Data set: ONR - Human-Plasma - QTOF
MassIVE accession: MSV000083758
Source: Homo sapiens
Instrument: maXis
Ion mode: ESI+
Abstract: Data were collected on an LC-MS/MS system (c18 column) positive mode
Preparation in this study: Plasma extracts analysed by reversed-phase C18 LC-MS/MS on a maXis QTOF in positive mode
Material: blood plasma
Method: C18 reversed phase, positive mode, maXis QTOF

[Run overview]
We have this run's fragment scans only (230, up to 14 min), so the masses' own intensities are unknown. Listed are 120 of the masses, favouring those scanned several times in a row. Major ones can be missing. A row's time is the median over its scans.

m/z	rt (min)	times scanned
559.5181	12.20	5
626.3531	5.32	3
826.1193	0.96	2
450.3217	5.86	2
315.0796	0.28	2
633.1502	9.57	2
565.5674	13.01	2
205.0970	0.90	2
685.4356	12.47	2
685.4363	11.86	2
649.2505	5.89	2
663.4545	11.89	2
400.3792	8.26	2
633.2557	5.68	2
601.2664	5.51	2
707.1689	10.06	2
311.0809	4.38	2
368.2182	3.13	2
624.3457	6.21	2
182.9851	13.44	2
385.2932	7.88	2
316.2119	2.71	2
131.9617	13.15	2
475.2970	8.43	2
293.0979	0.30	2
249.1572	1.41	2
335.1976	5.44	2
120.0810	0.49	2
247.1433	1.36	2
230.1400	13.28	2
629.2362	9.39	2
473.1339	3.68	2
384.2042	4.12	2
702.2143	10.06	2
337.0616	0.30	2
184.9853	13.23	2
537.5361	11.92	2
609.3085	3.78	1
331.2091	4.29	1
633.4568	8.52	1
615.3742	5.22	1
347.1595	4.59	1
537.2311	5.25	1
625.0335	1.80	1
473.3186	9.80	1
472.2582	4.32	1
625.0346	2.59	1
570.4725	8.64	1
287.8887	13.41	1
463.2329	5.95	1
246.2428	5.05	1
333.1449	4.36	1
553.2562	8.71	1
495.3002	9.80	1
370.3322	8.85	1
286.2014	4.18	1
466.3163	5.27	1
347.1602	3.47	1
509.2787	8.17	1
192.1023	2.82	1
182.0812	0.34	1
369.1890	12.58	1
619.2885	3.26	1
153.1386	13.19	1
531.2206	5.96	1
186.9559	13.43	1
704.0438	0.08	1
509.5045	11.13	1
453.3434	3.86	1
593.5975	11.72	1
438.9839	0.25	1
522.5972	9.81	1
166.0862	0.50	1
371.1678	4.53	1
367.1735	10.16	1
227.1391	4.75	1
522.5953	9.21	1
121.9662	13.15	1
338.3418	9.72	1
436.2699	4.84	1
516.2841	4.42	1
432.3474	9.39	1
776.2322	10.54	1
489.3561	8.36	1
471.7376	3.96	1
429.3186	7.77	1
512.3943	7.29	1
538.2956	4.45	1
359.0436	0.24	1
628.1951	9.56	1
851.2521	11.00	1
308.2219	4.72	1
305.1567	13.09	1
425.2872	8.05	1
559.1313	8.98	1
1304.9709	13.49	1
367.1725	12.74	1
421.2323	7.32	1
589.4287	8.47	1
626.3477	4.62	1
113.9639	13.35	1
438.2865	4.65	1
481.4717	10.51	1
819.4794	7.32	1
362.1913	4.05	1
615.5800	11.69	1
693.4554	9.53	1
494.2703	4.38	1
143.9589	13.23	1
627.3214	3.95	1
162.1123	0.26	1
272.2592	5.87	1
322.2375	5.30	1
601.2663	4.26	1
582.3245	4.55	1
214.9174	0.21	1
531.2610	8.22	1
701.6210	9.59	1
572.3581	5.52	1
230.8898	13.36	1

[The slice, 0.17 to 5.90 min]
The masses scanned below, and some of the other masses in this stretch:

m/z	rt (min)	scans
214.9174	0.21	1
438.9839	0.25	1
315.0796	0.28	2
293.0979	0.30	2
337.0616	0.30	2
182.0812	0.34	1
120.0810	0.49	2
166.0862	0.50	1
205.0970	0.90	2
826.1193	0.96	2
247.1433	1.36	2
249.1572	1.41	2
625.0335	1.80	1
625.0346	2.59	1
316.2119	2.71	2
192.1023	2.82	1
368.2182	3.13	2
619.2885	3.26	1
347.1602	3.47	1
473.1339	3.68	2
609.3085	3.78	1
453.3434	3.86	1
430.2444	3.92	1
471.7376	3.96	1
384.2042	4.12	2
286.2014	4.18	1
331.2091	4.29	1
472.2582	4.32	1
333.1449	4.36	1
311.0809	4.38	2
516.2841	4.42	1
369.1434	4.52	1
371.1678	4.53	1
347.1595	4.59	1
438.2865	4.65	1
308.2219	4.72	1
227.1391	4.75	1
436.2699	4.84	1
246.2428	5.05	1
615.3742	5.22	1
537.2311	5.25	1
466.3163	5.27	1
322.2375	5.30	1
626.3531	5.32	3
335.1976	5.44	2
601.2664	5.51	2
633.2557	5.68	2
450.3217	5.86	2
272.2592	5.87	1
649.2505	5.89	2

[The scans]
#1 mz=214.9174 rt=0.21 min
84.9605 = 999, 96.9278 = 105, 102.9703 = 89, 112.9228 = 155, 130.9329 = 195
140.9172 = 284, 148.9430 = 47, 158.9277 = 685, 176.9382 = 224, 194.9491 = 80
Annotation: Likely inorganic or metal-containing ion.

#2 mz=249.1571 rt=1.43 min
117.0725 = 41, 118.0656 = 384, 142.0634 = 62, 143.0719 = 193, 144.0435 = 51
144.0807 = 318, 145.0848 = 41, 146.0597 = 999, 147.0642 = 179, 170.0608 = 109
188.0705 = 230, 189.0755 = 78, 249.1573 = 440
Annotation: Composition C12H22N2NaO2+; not identified further. Another ion of the same compound would help confirm this.

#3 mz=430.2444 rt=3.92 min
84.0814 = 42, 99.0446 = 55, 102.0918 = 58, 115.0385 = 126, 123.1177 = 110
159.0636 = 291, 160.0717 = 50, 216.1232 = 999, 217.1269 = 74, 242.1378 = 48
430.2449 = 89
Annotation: Likely COC(=O)CCC(=O)OCCN1C(C)(C)CC(OC(=O)CCC(=O)OC)CC1(C)C (C21H35NO8, [M+H]+). Likely class: Carboxylic acids and derivatives.
Chance of each structure for C21H35NO8 [M+H]+: 78% COC(=O)CCC(=O)OCCN1C(C)(C)CC(OC(=O)CCC(=O)OC)CC1(C)C; 22% something else
Assigned peaks: 84.0814 C5H10N+ tetrahydropyridinium (piperidine type); 99.0446 C5H7O2+; 102.0918 C5H12NO+; 115.0385 C5H7O3+ (piece *C(=O)CCC(=O)OC); 123.1177 C9H15+; 216.1232 C10H18NO4+; 430.2449 precursor

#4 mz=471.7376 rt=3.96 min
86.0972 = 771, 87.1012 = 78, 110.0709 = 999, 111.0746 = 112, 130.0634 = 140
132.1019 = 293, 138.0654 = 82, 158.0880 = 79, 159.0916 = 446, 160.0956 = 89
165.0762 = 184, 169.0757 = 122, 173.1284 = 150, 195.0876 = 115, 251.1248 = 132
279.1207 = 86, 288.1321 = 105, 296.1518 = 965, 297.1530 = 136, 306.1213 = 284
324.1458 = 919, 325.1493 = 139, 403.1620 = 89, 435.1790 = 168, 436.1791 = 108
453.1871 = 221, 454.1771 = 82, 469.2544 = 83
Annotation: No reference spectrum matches. No formula scored well. Low-mass fragments fit 173.1284 C8H17N2O2+, 165.0762 C6H13O5+, 159.0916 C10H11N2+, 132.1019 C6H14NO2+, 110.0709 C5H8N3+. Often a marker: 159.0916 (tryptophan immonium), 110.0709 (histidine immonium); isomers are possible.

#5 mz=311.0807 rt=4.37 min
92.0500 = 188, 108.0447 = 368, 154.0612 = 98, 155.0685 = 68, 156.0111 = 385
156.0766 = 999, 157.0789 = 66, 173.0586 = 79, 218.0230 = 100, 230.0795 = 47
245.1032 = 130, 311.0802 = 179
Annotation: Likely Sulfadimethoxine, COc1cc(NS(=O)(=O)c2ccc(N)cc2)nc(OC)n1 (C12H14N4O4S, [M+H]+). Likely class: Benzene and substituted derivatives.
Chance of each structure for C12H14N4O4S [M+H]+: 79% Sulfadimethoxine, COc1cc(NS(=O)(=O)c2ccc(N)cc2)nc(OC)n1; 9% sulphamoprine, COc1cc(OC)nc(NS(=O)(=O)c2ccc(N)cc2)n1; 5% Sulfadoxine, COc1ncnc(NS(=O)(=O)c2ccc(N)cc2)c1OC; 7% something else
Assigned peaks: 92.0500 C6H6N+ (piece *c1ccc(N)cc1); 108.0447 C6H6NO+; 154.0612 C6H8N3O2+ (piece *Nc1cc(OC)nc(OC)n1); 156.0111 C6H6NO2S+ (piece *S(=O)(=O)c1ccc(N)cc1); 156.0766 C6H10N3O2+ (piece *Nc1cc(OC)nc(OC)n1); 218.0230 C6H8N3O4S+ (piece *S(=O)(=O)Nc1cc(OC)nc(OC)n1); 245.1032 C12H13N4O2+ (loss of H2O2S); 311.0802 precursor

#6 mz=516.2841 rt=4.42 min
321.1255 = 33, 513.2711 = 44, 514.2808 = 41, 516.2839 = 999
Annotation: Ion formula probably C22H46NO10S+. A better scan would help confirm this.

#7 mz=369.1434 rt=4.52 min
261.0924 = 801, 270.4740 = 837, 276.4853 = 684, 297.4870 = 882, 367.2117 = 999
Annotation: Ion formula probably C18H22N2NaO5+. Another ion of the same compound would help confirm this. Much of the strong signal is not assigned to this ion.

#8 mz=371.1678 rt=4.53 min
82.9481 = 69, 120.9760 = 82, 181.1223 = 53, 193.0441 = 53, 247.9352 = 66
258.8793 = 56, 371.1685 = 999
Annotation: Ion formula probably C16H28NaO8+. Another ion of the same compound would help confirm this.

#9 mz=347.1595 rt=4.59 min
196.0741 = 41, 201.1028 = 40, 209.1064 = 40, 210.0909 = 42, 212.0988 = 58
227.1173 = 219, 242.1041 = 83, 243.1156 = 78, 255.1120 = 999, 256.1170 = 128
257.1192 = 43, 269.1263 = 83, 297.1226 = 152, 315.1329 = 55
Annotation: C18H23N2O5+; most likely C18H22N2O5 as [M+H]+. No structure assigned.

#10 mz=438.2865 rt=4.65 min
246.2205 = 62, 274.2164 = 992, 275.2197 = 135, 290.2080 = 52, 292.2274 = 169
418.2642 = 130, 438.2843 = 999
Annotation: Ion formula probably C24H40NO6+.
Assigned peaks: 274.2164 C18H28NO+ (loss of C6H12O5); 292.2274 C18H30NO2+ (loss of C6H10O4); 438.2843 precursor

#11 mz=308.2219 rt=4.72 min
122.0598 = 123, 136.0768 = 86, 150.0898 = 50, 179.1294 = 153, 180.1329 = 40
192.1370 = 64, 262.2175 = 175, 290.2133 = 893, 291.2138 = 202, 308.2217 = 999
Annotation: Composition C18H30NO3+; not identified further. A better scan would help confirm this.

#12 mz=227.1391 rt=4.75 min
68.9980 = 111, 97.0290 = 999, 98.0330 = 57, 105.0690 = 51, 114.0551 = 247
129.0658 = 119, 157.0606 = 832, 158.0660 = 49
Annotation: [M+H]+ of C11H18N2O3; best candidate, uncertain: pentobarbital, CCCC(C)C1(CC)C(=O)NC(=O)NC1=O. Likely class: Azolidines.
Chance of each structure for C11H18N2O3 [M+H]+: 58% pentobarbital, CCCC(C)C1(CC)C(=O)NC(=O)NC1=O; 6% 5-ethyl-5-pentan-3-yl-1,3-diazinane-2,4,6-trione, CCC(CC)C1(CC)C(=O)NC(=O)NC1=O; 6% Amobarbital, CCC1(CCC(C)C)C(=O)N=C(O)NC1=O; 5% 5-ethyl-1-pentan-2-yl-1,3-diazinane-2,4,6-trione, CCCC(C)N1C(=O)NC(=O)C(CC)C1=O; 25% something else
Assigned peaks: 68.9980 C3HO2+ (loss of C8H18N2O); 97.0290 C5H5O2+ (loss of C6H14N2O); 105.0690 C8H9+ (loss of C3H10N2O3); 114.0551 C5H8NO2+ (loss of C6H11NO); 129.0658 C5H9N2O2+ (loss of C6H10O); 157.0606 C6H9N2O3+ (loss of C5H10)

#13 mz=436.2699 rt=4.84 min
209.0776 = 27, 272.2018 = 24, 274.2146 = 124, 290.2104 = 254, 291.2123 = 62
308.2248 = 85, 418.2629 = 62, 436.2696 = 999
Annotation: Composition C24H38NO6+; not identified further.

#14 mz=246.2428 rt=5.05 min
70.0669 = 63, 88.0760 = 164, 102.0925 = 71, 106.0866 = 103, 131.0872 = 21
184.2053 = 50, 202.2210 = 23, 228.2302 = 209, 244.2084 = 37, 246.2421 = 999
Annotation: Composition C14H32NO2+; not identified further. A better scan would help confirm this.

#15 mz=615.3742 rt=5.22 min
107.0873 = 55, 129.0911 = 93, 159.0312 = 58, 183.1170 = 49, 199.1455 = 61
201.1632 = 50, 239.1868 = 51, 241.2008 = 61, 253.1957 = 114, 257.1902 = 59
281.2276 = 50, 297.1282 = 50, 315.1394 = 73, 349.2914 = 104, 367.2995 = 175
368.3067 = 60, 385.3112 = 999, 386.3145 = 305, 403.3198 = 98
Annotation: C32H55O11+; most likely C32H54O11 as [M+H]+. No structure assigned. Likely class: Steroids and steroid derivatives.
Assigned peaks: 129.0911 C7H13O2+; 183.1170 C14H15+; 201.1632 C15H21+; 253.1957 C19H25+; 257.1902 C18H25O+; 281.2276 C21H29+; 297.1282 C22H17O+; 385.3112 C26H41O2+; 403.3198 C26H43O3+

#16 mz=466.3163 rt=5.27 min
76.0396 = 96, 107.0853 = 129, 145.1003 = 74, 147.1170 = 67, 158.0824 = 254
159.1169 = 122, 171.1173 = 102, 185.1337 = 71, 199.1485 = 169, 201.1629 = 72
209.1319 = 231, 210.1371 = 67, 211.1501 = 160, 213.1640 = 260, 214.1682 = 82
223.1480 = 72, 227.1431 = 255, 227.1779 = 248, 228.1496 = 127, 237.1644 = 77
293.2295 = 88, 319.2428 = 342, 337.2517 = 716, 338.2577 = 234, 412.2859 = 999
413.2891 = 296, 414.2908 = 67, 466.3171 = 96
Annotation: Likely glycocholic acid, CC(CCC(=O)NCC(=O)O)C1CCC2C3C(O)CC4CC(O)CCC4(C)C3CC(O)C12C (C26H43NO6, [M+H]+). Likely class: Steroids and steroid derivatives.
Chance of each structure for C26H43NO6 [M+H]+: 88% glycocholic acid, CC(CCC(=O)NCC(=O)O)C1CCC2C3C(O)CC4CC(O)CCC4(C)C3CC(O)C12C; 12% something else
Assigned peaks: 76.0396 C2H6NO2+; 107.0853 C8H11+; 145.1003 C11H13+; 147.1170 C11H15+; 159.1169 C12H15+; 171.1173 C13H15+; 185.1337 C14H17+; 199.1485 C15H19+; 209.1319 C16H17+; 213.1640 C16H21+; 223.1480 C17H19+; 227.1431 C16H19O+; 237.1644 C18H21+; 319.2428 C24H31+; 412.2859 C26H38NO3+ (loss of 3 H2O); 466.3171 precursor

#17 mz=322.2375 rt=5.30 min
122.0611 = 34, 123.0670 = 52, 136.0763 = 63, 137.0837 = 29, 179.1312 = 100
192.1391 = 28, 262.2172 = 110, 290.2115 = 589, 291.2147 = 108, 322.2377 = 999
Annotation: Tentatively methyl 12-(5-hydroxy-6-methyl-2-pyridinyl)dodecanoate, COC(=O)CCCCCCCCCCCc1ccc(O)c(C)n1 or a related isomer (C19H31NO3, [M+H]+).
Chance of each structure for C19H31NO3 [M+H]+: 27% methyl 12-(5-hydroxy-6-methyl-2-pyridinyl)dodecanoate, COC(=O)CCCCCCCCCCCc1ccc(O)c(C)n1; 73% something else
Assigned peaks: 122.0611 C7H8NO+; 136.0763 C8H10NO+ (loss of C11H22O2); 179.1312 C11H17NO+•; 192.1391 C12H18NO+ (loss of C7H14O2); 262.2172 C17H28NO+ (loss of C2H4O2); 290.2115 C18H28NO2+ (loss of CH4O); 322.2377 precursor

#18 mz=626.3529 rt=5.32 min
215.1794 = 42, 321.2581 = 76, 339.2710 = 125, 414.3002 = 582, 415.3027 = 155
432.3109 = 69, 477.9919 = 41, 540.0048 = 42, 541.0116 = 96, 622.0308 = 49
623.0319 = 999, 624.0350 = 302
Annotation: C32H52NO11+; most likely C32H51NO11 as [M+H]+. No structure assigned. Much of the strong signal is not assigned to this ion.

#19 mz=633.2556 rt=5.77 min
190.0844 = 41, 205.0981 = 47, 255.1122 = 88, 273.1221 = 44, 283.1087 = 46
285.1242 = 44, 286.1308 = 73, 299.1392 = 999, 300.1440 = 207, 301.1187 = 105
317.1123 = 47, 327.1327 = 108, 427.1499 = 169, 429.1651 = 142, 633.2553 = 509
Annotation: Ion formula probably C33H37N4O9+.
Assigned peaks: 205.0981 C11H13N2O2+; 255.1122 C15H15N2O2+; 283.1087 C16H15N2O3+; 285.1242 C16H17N2O3+; 299.1392 C17H19N2O3+; 301.1187 C16H17N2O4+; 327.1327 C15H21NO7+•; 427.1499 C22H23N2O7+; 429.1651 C22H25N2O7+; 633.2553 precursor

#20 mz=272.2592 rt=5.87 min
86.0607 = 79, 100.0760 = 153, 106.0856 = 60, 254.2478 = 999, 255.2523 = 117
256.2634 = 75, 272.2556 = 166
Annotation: C16H34NO2+; most likely C16H33NO2 as [M+H]+. No structure assigned.
Chance of each structure for C16H33NO2 [M+H]+: 11% CCCCCCCCCCCCN1CCOC(O)C1 (in silico); 89% something else
Assigned peaks: 86.0607 C4H8NO+ (loss of C12H26O); 100.0760 C5H10NO+ (loss of C11H24O); 106.0856 C4H12NO2+ (loss of C12H22); 254.2478 C16H32NO+ (loss of H2O); 272.2556 precursor

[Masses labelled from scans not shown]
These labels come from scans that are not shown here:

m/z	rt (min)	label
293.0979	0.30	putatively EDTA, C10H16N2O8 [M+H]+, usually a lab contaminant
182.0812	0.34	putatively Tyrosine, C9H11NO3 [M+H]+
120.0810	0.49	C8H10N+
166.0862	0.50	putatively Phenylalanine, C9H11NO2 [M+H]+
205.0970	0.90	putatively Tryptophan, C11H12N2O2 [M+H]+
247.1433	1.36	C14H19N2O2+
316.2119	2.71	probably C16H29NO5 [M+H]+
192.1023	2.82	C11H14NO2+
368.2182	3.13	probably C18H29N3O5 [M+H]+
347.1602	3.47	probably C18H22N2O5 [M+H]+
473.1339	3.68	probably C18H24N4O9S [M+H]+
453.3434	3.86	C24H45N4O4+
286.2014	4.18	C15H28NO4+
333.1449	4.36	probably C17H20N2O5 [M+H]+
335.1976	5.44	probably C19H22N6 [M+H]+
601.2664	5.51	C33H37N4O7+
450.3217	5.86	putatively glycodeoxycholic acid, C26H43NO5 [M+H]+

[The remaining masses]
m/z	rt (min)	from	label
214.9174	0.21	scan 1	probably an inorganic or metal-containing ion
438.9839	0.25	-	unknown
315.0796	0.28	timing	probably [M+Na]+ of the molecule that gives 293.0979 (putatively EDTA), usually a lab contaminant
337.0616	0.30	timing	probably [M+2Na-H]+ of the molecule that gives 293.0979 (putatively EDTA), usually a lab contaminant
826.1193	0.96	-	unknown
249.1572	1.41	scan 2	probably C12H22N2NaO2+
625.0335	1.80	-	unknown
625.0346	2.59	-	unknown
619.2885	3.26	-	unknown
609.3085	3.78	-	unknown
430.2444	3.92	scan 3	likely COC(=O)CCC(=O)OCCN1C(C)(C)CC(OC(=O)CCC(=O)OC)CC1(C)C, C21H35NO8 [M+H]+, usually a lab contaminant
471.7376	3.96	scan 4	unknown
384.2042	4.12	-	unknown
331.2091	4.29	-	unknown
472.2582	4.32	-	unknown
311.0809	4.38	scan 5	likely Sulfadimethoxine, C12H14N4O4S [M+H]+, often an added standard
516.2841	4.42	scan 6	tentatively C22H46NO10S+
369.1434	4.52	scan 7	tentatively C18H22N2NaO5+ (the spectrum may be mixed)
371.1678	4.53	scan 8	tentatively C16H28NaO8+
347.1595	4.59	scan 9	probably C18H22N2O5 [M+H]+
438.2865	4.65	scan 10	tentatively C24H40NO6+
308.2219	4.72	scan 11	probably C18H30NO3+
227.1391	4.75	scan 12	tentatively pentobarbital, C11H18N2O3 [M+H]+
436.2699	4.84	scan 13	probably C24H38NO6+
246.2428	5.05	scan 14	probably C14H32NO2+
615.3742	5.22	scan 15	probably C32H54O11 [M+H]+
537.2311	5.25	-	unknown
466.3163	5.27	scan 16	likely glycocholic acid, C26H43NO6 [M+H]+
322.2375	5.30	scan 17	tentatively methyl 12-(5-hydroxy-6-methyl-2-pyridinyl)dodecanoate or an isomer, C19H31NO3 [M+H]+
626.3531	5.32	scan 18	probably C32H51NO11 [M+H]+ (the spectrum may be mixed)
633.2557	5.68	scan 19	tentatively C33H37N4O9+
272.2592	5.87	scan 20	probably C16H33NO2 [M+H]+
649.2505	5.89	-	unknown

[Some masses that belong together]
- At 0.30 min, 3 masses probably come from one molecule, putatively EDTA (C10H16N2O8), usually a lab contaminant: 293.0979 [M+H]+, 315.0796 [M+Na]+ and 337.0616 [M+2Na-H]+.